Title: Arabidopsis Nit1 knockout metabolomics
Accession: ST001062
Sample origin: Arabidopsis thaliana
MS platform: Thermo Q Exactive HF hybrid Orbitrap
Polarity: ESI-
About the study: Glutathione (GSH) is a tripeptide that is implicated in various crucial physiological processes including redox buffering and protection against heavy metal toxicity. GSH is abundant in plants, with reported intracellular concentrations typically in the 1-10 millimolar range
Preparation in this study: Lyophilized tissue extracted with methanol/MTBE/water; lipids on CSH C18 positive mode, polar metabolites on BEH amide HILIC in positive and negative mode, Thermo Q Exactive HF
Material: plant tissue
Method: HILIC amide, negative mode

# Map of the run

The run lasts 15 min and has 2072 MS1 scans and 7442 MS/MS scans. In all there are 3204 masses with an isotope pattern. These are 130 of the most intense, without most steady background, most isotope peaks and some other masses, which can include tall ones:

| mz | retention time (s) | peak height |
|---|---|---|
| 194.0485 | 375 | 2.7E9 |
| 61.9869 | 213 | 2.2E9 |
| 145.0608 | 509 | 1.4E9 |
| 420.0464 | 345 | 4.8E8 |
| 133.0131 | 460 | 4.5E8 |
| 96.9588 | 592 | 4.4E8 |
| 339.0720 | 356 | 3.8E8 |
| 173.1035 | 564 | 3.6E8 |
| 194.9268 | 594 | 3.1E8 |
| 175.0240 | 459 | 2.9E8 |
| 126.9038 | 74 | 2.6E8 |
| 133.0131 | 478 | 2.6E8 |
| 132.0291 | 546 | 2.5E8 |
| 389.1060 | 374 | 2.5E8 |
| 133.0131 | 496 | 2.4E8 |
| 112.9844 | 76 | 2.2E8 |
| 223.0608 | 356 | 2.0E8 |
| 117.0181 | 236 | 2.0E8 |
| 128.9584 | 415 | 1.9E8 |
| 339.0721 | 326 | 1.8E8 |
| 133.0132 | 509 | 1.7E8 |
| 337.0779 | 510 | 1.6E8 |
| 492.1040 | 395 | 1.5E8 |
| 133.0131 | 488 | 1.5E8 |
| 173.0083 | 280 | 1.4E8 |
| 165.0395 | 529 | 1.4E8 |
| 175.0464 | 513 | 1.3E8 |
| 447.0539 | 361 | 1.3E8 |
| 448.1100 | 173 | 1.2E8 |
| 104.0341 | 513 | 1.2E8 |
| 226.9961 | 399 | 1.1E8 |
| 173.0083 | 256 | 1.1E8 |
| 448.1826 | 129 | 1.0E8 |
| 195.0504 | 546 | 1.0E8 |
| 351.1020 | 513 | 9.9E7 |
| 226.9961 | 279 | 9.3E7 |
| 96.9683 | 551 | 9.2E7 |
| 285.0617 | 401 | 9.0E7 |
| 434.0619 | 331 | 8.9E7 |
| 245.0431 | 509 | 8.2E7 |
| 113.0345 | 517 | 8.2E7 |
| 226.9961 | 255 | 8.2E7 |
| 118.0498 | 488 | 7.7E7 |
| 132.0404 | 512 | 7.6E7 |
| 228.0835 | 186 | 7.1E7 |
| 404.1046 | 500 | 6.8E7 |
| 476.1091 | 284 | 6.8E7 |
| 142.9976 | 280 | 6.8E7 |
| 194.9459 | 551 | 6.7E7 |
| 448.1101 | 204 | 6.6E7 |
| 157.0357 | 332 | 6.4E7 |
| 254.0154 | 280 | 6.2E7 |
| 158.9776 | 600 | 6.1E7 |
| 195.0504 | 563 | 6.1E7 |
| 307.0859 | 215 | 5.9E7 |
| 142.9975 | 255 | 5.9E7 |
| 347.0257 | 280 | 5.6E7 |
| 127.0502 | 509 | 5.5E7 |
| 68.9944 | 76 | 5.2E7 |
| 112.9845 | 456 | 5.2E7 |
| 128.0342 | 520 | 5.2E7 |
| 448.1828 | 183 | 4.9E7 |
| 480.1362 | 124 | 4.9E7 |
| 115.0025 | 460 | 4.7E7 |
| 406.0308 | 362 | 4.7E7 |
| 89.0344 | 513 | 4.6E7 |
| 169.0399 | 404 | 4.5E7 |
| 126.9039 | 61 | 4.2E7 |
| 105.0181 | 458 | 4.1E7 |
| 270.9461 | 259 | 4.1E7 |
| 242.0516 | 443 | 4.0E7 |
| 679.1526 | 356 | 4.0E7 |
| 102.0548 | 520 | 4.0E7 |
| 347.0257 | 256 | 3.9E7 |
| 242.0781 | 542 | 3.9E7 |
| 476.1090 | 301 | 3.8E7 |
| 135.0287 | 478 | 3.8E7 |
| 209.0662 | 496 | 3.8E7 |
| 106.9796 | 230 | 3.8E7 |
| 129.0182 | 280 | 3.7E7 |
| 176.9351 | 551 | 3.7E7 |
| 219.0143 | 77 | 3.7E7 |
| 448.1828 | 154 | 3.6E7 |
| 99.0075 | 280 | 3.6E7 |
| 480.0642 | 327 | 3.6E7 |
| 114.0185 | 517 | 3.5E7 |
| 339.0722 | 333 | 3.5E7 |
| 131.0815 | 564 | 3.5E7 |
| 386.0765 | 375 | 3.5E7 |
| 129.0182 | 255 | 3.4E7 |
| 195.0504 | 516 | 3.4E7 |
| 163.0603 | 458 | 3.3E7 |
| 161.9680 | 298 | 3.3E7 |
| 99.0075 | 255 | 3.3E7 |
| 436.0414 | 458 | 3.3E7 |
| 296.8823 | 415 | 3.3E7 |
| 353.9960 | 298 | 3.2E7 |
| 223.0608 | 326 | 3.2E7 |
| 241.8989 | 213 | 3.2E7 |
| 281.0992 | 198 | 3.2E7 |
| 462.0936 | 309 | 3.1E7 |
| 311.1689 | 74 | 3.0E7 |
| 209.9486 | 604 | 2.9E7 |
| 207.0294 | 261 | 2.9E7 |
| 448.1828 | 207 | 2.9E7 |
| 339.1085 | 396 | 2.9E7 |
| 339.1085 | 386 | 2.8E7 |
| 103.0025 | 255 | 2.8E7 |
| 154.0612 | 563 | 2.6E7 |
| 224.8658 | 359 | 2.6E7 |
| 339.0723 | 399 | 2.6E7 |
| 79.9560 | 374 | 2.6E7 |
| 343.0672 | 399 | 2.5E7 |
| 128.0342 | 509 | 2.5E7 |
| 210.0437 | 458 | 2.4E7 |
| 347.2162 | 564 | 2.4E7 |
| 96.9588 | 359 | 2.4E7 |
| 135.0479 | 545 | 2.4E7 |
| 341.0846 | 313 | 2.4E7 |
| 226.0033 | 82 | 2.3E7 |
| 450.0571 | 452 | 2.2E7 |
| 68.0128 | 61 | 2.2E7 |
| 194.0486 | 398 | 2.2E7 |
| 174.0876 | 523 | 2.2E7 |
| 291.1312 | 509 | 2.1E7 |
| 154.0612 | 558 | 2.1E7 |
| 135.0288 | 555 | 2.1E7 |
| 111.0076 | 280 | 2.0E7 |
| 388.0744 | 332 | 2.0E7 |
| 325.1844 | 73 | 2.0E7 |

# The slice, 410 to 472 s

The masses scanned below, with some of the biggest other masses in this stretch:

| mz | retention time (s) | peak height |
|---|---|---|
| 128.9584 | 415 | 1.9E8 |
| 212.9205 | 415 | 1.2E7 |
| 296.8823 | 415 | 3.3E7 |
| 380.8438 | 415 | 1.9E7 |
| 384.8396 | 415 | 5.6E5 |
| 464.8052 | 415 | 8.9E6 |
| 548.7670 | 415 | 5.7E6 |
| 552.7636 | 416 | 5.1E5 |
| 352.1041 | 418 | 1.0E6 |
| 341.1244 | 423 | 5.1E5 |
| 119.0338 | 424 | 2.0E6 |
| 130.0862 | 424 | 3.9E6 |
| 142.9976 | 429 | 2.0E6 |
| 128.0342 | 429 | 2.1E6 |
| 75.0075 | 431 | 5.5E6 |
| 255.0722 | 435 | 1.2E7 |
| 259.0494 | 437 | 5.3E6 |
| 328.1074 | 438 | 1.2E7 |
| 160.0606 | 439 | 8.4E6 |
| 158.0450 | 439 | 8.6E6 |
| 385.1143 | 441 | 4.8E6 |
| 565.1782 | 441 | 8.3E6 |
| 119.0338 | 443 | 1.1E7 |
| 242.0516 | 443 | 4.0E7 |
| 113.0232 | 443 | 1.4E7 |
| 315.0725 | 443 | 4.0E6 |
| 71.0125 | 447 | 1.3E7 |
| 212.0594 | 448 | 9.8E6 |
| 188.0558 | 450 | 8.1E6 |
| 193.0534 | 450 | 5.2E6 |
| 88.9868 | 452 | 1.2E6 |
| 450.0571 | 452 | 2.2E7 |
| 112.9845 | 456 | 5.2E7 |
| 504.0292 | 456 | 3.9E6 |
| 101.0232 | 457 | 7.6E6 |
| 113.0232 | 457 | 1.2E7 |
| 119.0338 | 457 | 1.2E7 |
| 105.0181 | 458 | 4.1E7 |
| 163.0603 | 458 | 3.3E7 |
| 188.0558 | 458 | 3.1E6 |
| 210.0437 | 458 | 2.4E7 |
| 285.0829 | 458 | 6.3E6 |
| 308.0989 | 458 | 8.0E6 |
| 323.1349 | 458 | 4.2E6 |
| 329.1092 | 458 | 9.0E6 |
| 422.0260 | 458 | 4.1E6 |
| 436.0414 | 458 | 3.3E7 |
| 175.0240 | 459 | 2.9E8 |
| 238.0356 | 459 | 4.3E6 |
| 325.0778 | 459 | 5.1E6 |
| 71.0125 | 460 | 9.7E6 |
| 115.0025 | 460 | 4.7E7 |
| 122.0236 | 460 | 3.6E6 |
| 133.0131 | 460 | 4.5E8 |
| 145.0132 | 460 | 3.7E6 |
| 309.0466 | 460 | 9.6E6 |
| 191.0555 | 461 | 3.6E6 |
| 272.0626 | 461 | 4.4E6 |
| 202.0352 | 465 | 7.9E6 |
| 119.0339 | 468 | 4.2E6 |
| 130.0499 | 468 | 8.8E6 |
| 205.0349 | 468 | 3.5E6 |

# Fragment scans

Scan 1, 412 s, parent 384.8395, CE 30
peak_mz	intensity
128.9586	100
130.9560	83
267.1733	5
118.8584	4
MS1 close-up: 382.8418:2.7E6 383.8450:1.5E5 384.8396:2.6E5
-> Likely inorganic or metal-containing ion.

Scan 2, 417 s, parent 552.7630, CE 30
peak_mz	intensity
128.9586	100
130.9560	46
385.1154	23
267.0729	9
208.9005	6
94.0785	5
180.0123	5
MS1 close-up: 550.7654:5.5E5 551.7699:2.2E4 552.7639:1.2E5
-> Likely inorganic or metal-containing ion.

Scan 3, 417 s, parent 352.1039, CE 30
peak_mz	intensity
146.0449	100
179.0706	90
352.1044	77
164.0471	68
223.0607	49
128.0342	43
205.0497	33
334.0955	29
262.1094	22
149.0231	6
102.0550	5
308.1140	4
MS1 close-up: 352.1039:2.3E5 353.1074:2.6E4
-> Losses from the precursor: C5H7NO3 to 223.0607. Small ions: 128.0342 C5H6NO3-, 102.0550 C4H8NO2-. Formula: undetermined. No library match.

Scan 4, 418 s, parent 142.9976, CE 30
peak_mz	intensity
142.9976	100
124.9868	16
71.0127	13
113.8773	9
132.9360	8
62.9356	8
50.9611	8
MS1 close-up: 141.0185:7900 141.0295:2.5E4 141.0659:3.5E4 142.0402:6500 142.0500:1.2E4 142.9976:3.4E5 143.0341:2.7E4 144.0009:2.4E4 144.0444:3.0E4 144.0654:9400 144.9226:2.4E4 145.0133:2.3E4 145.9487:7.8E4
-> Best ion formula, uncertain: C5H3O5-. This scan alone may not settle the call.

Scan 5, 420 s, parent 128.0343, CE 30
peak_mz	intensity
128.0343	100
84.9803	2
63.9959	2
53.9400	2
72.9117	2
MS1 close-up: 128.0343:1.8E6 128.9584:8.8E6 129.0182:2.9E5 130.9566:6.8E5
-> Best ion formula, uncertain: C5H6NO3-. This scan alone may not settle the call.

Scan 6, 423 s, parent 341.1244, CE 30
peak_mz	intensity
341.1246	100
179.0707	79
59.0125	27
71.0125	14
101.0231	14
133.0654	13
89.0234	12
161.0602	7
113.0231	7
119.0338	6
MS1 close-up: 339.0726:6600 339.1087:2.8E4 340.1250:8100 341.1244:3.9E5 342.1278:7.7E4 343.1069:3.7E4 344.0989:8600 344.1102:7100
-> Losses from the precursor: C6H10O5 to 179.0707. Ranked ion formulas (unconfirmed): C16H21O8- 0.87; C17H17N4O4- 0.09. If right, neutral C16H22O8, [M-H]-. If C16H21O8-: peaks explained: 179.0707 C10H11O3-, 161.0602 C10H9O2-, 133.0654 C9H9O-, 119.0338 C4H7O4-, 113.0231 C5H5O3-, 101.0231 C4H5O3-, 89.0234 C3H5O3-, 71.0125 C3H3O2-, 59.0125 C2H3O2-. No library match.

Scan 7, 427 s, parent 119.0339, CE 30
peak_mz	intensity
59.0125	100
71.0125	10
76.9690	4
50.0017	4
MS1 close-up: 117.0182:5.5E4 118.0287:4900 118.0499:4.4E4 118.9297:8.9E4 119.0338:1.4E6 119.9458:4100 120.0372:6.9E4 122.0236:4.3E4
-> Best ion formula, uncertain: C4H7O4-.
Peak formulas, by exact mass:
  m/z 59.0125 C2H3O2-
  m/z 71.0125 C3H3O2-

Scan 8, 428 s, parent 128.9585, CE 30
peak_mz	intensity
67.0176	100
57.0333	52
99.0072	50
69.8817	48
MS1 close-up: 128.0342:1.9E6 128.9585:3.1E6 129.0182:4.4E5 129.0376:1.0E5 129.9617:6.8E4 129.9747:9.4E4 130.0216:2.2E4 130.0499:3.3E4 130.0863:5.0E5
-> Best ion formula, uncertain: C3HN2S2-. Some main peaks are unassigned, so the spectrum may be mixed.

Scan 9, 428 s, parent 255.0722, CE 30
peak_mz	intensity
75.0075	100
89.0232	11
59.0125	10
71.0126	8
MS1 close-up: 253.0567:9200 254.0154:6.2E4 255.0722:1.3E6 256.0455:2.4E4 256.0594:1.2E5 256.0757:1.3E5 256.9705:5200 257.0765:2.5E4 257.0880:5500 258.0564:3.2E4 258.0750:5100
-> Best ion formula, uncertain: C8H15O9-.
Peak formulas, by exact mass:
  m/z 59.0125 C2H3O2-
  m/z 71.0126 C3H3O2-
  m/z 75.0075 C2H3O3-
  m/z 89.0232 C3H5O3-
Candidates for C8H16O9 [M-H]-, with the chance of each:
  O=C(CO)OC(O)C(O)C(O)C(O)C(O)CO (0.19)
  2,3,4,5,6,7,8-heptahydroxyoctanoic acid, O=C(O)C(O)C(O)C(O)C(O)C(O)C(O)CO (0.08)
  2-[(2R,3S,4R,5R)-1,2,3,4,5,6-hexahydroxyhexoxy]acetic acid, O=C(O)COC(O)C(O)C(O)C(O)C(O)CO (0.07)
  other (0.66)

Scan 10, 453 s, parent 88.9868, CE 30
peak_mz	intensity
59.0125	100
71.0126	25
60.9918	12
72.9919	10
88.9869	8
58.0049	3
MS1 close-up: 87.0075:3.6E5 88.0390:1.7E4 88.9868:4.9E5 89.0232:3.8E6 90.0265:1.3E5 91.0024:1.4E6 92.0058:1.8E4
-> Small ions: 72.9919 C2HO3-. Formula: undetermined. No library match. The spectrum may be mixed.

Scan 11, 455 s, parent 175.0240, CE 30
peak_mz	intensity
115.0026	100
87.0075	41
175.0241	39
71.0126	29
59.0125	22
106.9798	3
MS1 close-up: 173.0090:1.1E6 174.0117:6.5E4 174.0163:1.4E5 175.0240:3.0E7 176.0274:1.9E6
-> C6H8O6, seen as [M-H]-. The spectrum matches Ascorbic acid, OC1=C(O)C(C(O)CO)OC1=O (MSI level 2). The spectrum does not separate it from OCC(O)c1oc(O)c(O)c1O. Class: Dihydrofurans.
Peak formulas, by exact mass:
  m/z 59.0125 C2H3O2-
  m/z 71.0126 C3H3O2-
  m/z 87.0075 C3H3O3-
  m/z 115.0026 C4H3O4-
  m/z 175.0241 precursor

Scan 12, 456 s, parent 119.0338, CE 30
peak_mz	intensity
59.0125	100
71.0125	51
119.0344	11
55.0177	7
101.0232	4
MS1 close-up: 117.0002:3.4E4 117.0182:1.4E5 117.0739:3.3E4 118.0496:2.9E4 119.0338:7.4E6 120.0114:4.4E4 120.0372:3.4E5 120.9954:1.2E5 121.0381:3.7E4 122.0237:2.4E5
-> Composition C4H7O4-; not identified further.
Peak formulas, by exact mass:
  m/z 55.0177 C3H3O-
  m/z 59.0125 C2H3O2-
  m/z 71.0125 C3H3O2-
  m/z 119.0344 precursor

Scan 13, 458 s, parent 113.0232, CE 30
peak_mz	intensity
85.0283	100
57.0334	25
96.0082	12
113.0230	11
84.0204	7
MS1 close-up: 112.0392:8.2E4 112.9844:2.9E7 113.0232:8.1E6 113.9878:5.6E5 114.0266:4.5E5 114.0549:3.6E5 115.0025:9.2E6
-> Ion C5H5O3-, likely [M-H]- of C5H6O3; structure open. Likely class: Organooxygen compounds.
Peak formulas, by exact mass:
  m/z 57.0334 C3H5O-
  m/z 85.0283 C4H5O2-
  m/z 113.0230 precursor
Candidates for C5H6O3 [M-H]-, with the chance of each:
  CC1=C(O)C(=O)CO1 (0.31)
  3-hydroxy-2-oxopent-3-enal, CC=C(O)C(=O)C=O (0.05)
  5-hydroxy-2-oxopent-3-enal, O=CC(=O)C=CCO (0.04)
  CC1=COC(O)C1=O (in silico) (0.03)
  other (0.57)

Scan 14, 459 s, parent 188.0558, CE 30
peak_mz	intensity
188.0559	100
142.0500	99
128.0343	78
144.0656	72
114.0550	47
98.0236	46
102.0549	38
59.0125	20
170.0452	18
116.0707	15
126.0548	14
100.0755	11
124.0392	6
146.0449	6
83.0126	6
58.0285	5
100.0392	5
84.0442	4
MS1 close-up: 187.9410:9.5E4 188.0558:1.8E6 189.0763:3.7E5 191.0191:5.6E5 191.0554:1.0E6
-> Composition C7H10NO5-; not identified further. Likely class: Carboxylic acids and derivatives.
Peak formulas, by exact mass:
  m/z 58.0285 C2H4NO-
  m/z 59.0125 C2H3O2-
  m/z 83.0126 C4H3O2-
  m/z 98.0236 C4H4NO2-
  m/z 100.0392 C4H6NO2-
  m/z 100.0755 C5H10NO-
  m/z 102.0549 C4H8NO2-
  m/z 114.0550 C5H8NO2-
  m/z 116.0707 C5H10NO2-
  m/z 124.0392 C6H6NO2-
  m/z 126.0548 C6H8NO2-
  m/z 128.0343 C5H6NO3-
  m/z 142.0500 C6H8NO3-
  m/z 144.0656 C6H10NO3-
  m/z 146.0449 C5H8NO4-
  m/z 170.0452 C7H8NO4-
  m/z 188.0559 precursor

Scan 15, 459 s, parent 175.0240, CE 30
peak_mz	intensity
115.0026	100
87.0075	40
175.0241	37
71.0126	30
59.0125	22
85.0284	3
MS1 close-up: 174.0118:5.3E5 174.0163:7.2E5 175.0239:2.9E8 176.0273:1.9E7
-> Neutral formula C6H8O6 ([M-H]-); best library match Ascorbic acid, SMILES O=C1OC(C(O)CO)C(O)=C1O. The spectrum does not separate it from OCC(O)c1oc(O)c(O)c1O. Compound class: Organoheterocyclic compounds / Dihydrofurans.
Peak formulas, by exact mass:
  m/z 59.0125 C2H3O2-
  m/z 71.0126 C3H3O2-
  m/z 85.0284 C4H5O2-
  m/z 87.0075 C3H3O3-
  m/z 115.0026 C4H3O4-
  m/z 175.0241 precursor

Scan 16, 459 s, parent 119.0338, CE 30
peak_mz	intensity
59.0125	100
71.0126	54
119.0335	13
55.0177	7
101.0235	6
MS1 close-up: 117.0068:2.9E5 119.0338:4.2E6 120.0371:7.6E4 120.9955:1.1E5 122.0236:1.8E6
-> Composition C4H7O4-; not identified further.
Peak formulas, by exact mass:
  m/z 55.0177 C3H3O-
  m/z 59.0125 C2H3O2-
  m/z 71.0126 C3H3O2-
  m/z 101.0235 C4H5O3-
  m/z 119.0335 precursor

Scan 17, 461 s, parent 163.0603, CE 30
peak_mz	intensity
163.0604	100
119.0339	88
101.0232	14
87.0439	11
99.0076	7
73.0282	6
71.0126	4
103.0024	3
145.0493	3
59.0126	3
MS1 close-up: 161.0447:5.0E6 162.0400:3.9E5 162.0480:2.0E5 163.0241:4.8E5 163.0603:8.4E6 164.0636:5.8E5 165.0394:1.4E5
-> Best ion formula, uncertain: C6H11O5-.
Peak formulas, by exact mass:
  m/z 71.0126 C3H3O2-
  m/z 73.0282 C3H5O2-
  m/z 87.0439 C4H7O2-
  m/z 99.0076 C4H3O3-
  m/z 101.0232 C4H5O3-
  m/z 119.0339 C4H7O4-
  m/z 163.0604 precursor

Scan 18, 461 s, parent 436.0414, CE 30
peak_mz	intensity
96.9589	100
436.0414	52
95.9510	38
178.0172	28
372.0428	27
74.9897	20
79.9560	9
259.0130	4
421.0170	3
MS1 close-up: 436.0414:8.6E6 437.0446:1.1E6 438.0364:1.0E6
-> Level 2: Glucoraphanin | C12H23NO10S3 | [M-H]- | CS(=O)CCCCC(=NOS(=O)(=O)O)SC1OC(CO)C(O)C(O)C1O Stereochemistry is not determined. Compound class: Organic oxygen compounds > Organooxygen compounds.
Peak formulas, by exact mass:
  m/z 74.9897 C2H3OS-
  m/z 96.9589 HO4S- hydrogen sulfate
  m/z 178.0172 C5H8NO4S-
  m/z 436.0414 precursor

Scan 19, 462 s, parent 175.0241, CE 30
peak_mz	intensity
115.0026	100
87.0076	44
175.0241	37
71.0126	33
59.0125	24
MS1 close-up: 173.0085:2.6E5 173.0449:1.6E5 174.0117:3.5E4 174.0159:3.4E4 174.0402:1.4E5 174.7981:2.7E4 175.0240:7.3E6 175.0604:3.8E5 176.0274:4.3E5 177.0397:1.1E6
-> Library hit: Ascorbic acid; C6H8O6; [M-H]-; O=C1OC(C(O)CO)C(O)=C1O. Ambiguous: OCC(O)c1oc(O)c(O)c1O fits too. Class: Dihydrofurans.
Peak formulas, by exact mass:
  m/z 59.0125 C2H3O2-
  m/z 71.0126 C3H3O2-
  m/z 87.0076 C3H3O3-
  m/z 115.0026 C4H3O4-
  m/z 175.0241 precursor

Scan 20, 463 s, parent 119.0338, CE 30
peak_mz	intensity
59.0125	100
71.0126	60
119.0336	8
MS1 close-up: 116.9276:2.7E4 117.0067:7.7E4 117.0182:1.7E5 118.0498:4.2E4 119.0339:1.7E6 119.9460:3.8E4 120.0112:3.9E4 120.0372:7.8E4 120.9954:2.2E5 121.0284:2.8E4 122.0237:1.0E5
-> Elutes with scan 17, which has this ion among its fragments, so it may be a piece formed before the scan. From this scan alone: Composition C4H7O4-; not identified further.
Peak formulas, by exact mass:
  m/z 59.0125 C2H3O2-
  m/z 71.0126 C3H3O2-
  m/z 119.0336 precursor

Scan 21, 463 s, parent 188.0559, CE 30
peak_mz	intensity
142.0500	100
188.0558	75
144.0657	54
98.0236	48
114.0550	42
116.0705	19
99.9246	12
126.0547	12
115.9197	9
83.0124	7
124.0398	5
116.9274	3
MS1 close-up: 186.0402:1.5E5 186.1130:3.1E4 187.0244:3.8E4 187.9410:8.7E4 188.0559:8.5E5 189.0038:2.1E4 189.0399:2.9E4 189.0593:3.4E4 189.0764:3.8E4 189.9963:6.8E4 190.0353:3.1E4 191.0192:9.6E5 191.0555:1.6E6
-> Composition C7H10NO5-; not identified further.
Peak formulas, by exact mass:
  m/z 83.0124 C4H3O2-
  m/z 98.0236 C4H4NO2-
  m/z 114.0550 C5H8NO2-
  m/z 116.0705 C5H10NO2-
  m/z 124.0398 C6H6NO2-
  m/z 126.0547 C6H8NO2-
  m/z 142.0500 C6H8NO3-
  m/z 144.0657 C6H10NO3-
  m/z 188.0558 precursor

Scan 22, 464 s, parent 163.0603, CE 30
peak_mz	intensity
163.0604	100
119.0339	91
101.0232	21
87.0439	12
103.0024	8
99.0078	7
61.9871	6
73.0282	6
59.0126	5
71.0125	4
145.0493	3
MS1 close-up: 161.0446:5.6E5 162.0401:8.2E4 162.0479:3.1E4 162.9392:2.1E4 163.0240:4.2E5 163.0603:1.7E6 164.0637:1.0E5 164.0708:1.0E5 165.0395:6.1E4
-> Best ion formula, uncertain: C6H11O5-.
Peak formulas, by exact mass:
  m/z 59.0126 C2H3O2-
  m/z 71.0125 C3H3O2-
  m/z 73.0282 C3H5O2-
  m/z 87.0439 C4H7O2-
  m/z 99.0078 C4H3O3-
  m/z 101.0232 C4H5O3-
  m/z 103.0024 C3H3O4-
  m/z 119.0339 C4H7O4-
  m/z 163.0604 precursor

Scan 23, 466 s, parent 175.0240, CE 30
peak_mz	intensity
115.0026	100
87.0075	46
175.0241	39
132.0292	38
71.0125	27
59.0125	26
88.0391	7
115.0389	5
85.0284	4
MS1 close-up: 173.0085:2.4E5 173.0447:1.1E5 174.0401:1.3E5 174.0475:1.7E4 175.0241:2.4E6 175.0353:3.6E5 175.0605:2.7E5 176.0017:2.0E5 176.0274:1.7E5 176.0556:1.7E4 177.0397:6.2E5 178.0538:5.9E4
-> Ascorbic acid, C6H8O6, [M-H]-, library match (level 2). SMILES O=C1OC(C(O)CO)C(O)=C1O Could also be OCC(O)c1oc(O)c(O)c1O. Compound class: Organoheterocyclic compounds / Dihydrofurans.
Peak formulas, by exact mass:
  m/z 59.0125 C2H3O2-
  m/z 71.0125 C3H3O2-
  m/z 85.0284 C4H5O2-
  m/z 87.0075 C3H3O3-
  m/z 115.0026 C4H3O4-
  m/z 175.0241 precursor

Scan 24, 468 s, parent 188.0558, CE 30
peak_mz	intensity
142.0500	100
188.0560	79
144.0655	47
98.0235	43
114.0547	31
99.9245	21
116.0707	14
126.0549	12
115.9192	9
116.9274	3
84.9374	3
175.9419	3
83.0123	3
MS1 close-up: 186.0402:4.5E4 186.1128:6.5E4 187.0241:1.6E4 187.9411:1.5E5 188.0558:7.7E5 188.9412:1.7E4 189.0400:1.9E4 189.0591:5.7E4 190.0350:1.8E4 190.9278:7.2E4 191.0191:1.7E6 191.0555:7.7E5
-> Composition C7H10NO5-; not identified further.
Peak formulas, by exact mass:
  m/z 98.0235 C4H4NO2-
  m/z 114.0547 C5H8NO2-
  m/z 116.0707 C5H10NO2-
  m/z 126.0549 C6H8NO2-
  m/z 142.0500 C6H8NO3-
  m/z 144.0655 C6H10NO3-
  m/z 188.0560 precursor

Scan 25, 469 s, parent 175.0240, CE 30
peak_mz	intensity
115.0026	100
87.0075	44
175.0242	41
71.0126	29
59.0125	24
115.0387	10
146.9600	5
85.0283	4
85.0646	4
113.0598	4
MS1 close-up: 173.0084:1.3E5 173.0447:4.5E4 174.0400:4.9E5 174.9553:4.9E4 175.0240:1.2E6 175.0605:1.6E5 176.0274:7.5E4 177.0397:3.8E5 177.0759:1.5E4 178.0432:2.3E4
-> Ascorbic acid, C6H8O6, [M-H]-, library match (level 2). SMILES O=C1OC(C(O)CO)C(O)=C1O The isomer OCC(O)c1oc(O)c(O)c1O fits about as well. Compound class: Organoheterocyclic compounds > Dihydrofurans.
Peak formulas, by exact mass:
  m/z 59.0125 C2H3O2-
  m/z 71.0126 C3H3O2-
  m/z 85.0283 C4H5O2-
  m/z 87.0075 C3H3O3-
  m/z 115.0026 C4H3O4-
  m/z 175.0242 precursor

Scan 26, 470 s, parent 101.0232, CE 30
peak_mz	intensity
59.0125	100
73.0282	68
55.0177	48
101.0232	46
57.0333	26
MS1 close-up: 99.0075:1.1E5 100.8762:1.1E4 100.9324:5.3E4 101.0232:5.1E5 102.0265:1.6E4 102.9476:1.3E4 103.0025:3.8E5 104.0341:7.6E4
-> Comes out with scan 17, whose fragments include this mass, so it may be a piece formed before the scan. Going by this scan only: Composition C4H5O3-; not identified further.
Peak formulas, by exact mass:
  m/z 55.0177 C3H3O-
  m/z 57.0333 C3H5O-
  m/z 59.0125 C2H3O2-
  m/z 73.0282 C3H5O2-
  m/z 101.0232 precursor

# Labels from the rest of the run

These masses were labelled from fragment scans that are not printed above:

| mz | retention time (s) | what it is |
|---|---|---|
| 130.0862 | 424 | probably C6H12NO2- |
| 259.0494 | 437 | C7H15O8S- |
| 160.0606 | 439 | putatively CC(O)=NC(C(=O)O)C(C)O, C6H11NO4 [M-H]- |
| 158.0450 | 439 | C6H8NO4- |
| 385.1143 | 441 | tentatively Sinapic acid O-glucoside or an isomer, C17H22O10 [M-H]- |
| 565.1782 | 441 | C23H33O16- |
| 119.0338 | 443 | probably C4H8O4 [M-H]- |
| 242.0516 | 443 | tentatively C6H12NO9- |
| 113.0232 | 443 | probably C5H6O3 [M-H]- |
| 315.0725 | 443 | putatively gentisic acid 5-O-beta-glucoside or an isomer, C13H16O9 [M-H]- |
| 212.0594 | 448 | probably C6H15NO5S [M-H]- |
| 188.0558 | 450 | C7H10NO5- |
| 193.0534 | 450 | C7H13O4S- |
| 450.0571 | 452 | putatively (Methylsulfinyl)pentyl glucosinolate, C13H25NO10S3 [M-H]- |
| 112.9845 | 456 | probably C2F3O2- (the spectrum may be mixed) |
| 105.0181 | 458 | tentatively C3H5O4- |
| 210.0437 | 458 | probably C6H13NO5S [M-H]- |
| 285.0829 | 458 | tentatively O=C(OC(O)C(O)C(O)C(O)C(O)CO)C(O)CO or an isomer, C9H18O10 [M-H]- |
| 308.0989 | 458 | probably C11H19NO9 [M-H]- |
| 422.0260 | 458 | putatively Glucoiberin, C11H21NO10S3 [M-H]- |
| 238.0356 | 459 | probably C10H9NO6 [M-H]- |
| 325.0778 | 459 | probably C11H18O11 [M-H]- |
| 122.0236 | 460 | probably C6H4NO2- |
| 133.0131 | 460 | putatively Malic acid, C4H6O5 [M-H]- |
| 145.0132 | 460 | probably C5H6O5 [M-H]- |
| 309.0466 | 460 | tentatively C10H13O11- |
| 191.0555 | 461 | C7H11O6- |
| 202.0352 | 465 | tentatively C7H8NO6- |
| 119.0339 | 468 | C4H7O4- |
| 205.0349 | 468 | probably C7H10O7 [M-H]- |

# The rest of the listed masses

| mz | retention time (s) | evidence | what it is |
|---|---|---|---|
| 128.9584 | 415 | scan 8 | tentatively C3HN2S2- (the spectrum may be mixed) |
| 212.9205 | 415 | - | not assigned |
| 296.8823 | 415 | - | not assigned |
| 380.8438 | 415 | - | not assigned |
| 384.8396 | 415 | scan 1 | probably an inorganic or metal-containing ion |
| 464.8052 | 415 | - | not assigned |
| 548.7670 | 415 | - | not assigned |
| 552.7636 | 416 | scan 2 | probably an inorganic or metal-containing ion |
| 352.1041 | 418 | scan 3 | not assigned |
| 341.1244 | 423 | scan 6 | not assigned |
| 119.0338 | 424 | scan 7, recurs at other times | tentatively C4H7O4- (perhaps background, or a peak's tail) |
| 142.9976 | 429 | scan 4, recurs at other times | tentatively C5H3O5- (perhaps background, or a peak's tail) |
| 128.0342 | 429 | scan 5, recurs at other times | tentatively C5H6NO3- (perhaps background, or a peak's tail) |
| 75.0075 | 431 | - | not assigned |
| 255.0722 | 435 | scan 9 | tentatively C8H15O9- |
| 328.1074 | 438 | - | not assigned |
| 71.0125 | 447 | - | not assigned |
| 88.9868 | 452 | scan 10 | not assigned |
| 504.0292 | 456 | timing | probably [M-H+CH3COONa]- of the molecule that gives 422.0260 (putatively Glucoiberin) |
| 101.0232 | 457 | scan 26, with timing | C4H5O3-, probably an in-source fragment of the molecule that gives 163.0603 (tentatively C6H11O5-) |
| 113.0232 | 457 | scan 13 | probably C5H6O3 [M-H]- |
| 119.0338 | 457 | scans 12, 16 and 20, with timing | C4H7O4-, probably an in-source fragment of the molecule that gives 163.0603 (tentatively C6H11O5-) |
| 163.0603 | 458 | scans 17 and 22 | tentatively C6H11O5- |
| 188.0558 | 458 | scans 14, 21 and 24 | C7H10NO5- |
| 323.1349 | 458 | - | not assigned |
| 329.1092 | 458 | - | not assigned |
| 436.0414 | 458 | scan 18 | putatively Glucoraphanin, C12H23NO10S3 [M-H]- |
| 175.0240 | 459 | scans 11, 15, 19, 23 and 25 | putatively Ascorbic acid or an isomer, C6H8O6 [M-H]- |
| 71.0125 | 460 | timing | probably an in-source fragment of the molecule that gives 175.0240 (putatively Ascorbic acid or an isomer) |
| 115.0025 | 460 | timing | probably an in-source fragment of the molecule that gives 175.0240 (putatively Ascorbic acid or an isomer) |
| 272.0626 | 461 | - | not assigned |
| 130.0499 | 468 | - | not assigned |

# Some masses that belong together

- At 458 s, 2 masses probably come from one molecule, putatively Glucoiberin (C11H21NO10S3): 422.0260 [M-H]- and 504.0292 [M-H+CH3COONa]-.
- At 459 s, 3 masses probably come from one molecule, putatively Ascorbic acid or an isomer (C6H8O6): 175.0240 [M-H]-, 71.0125 fragment and 115.0025 fragment.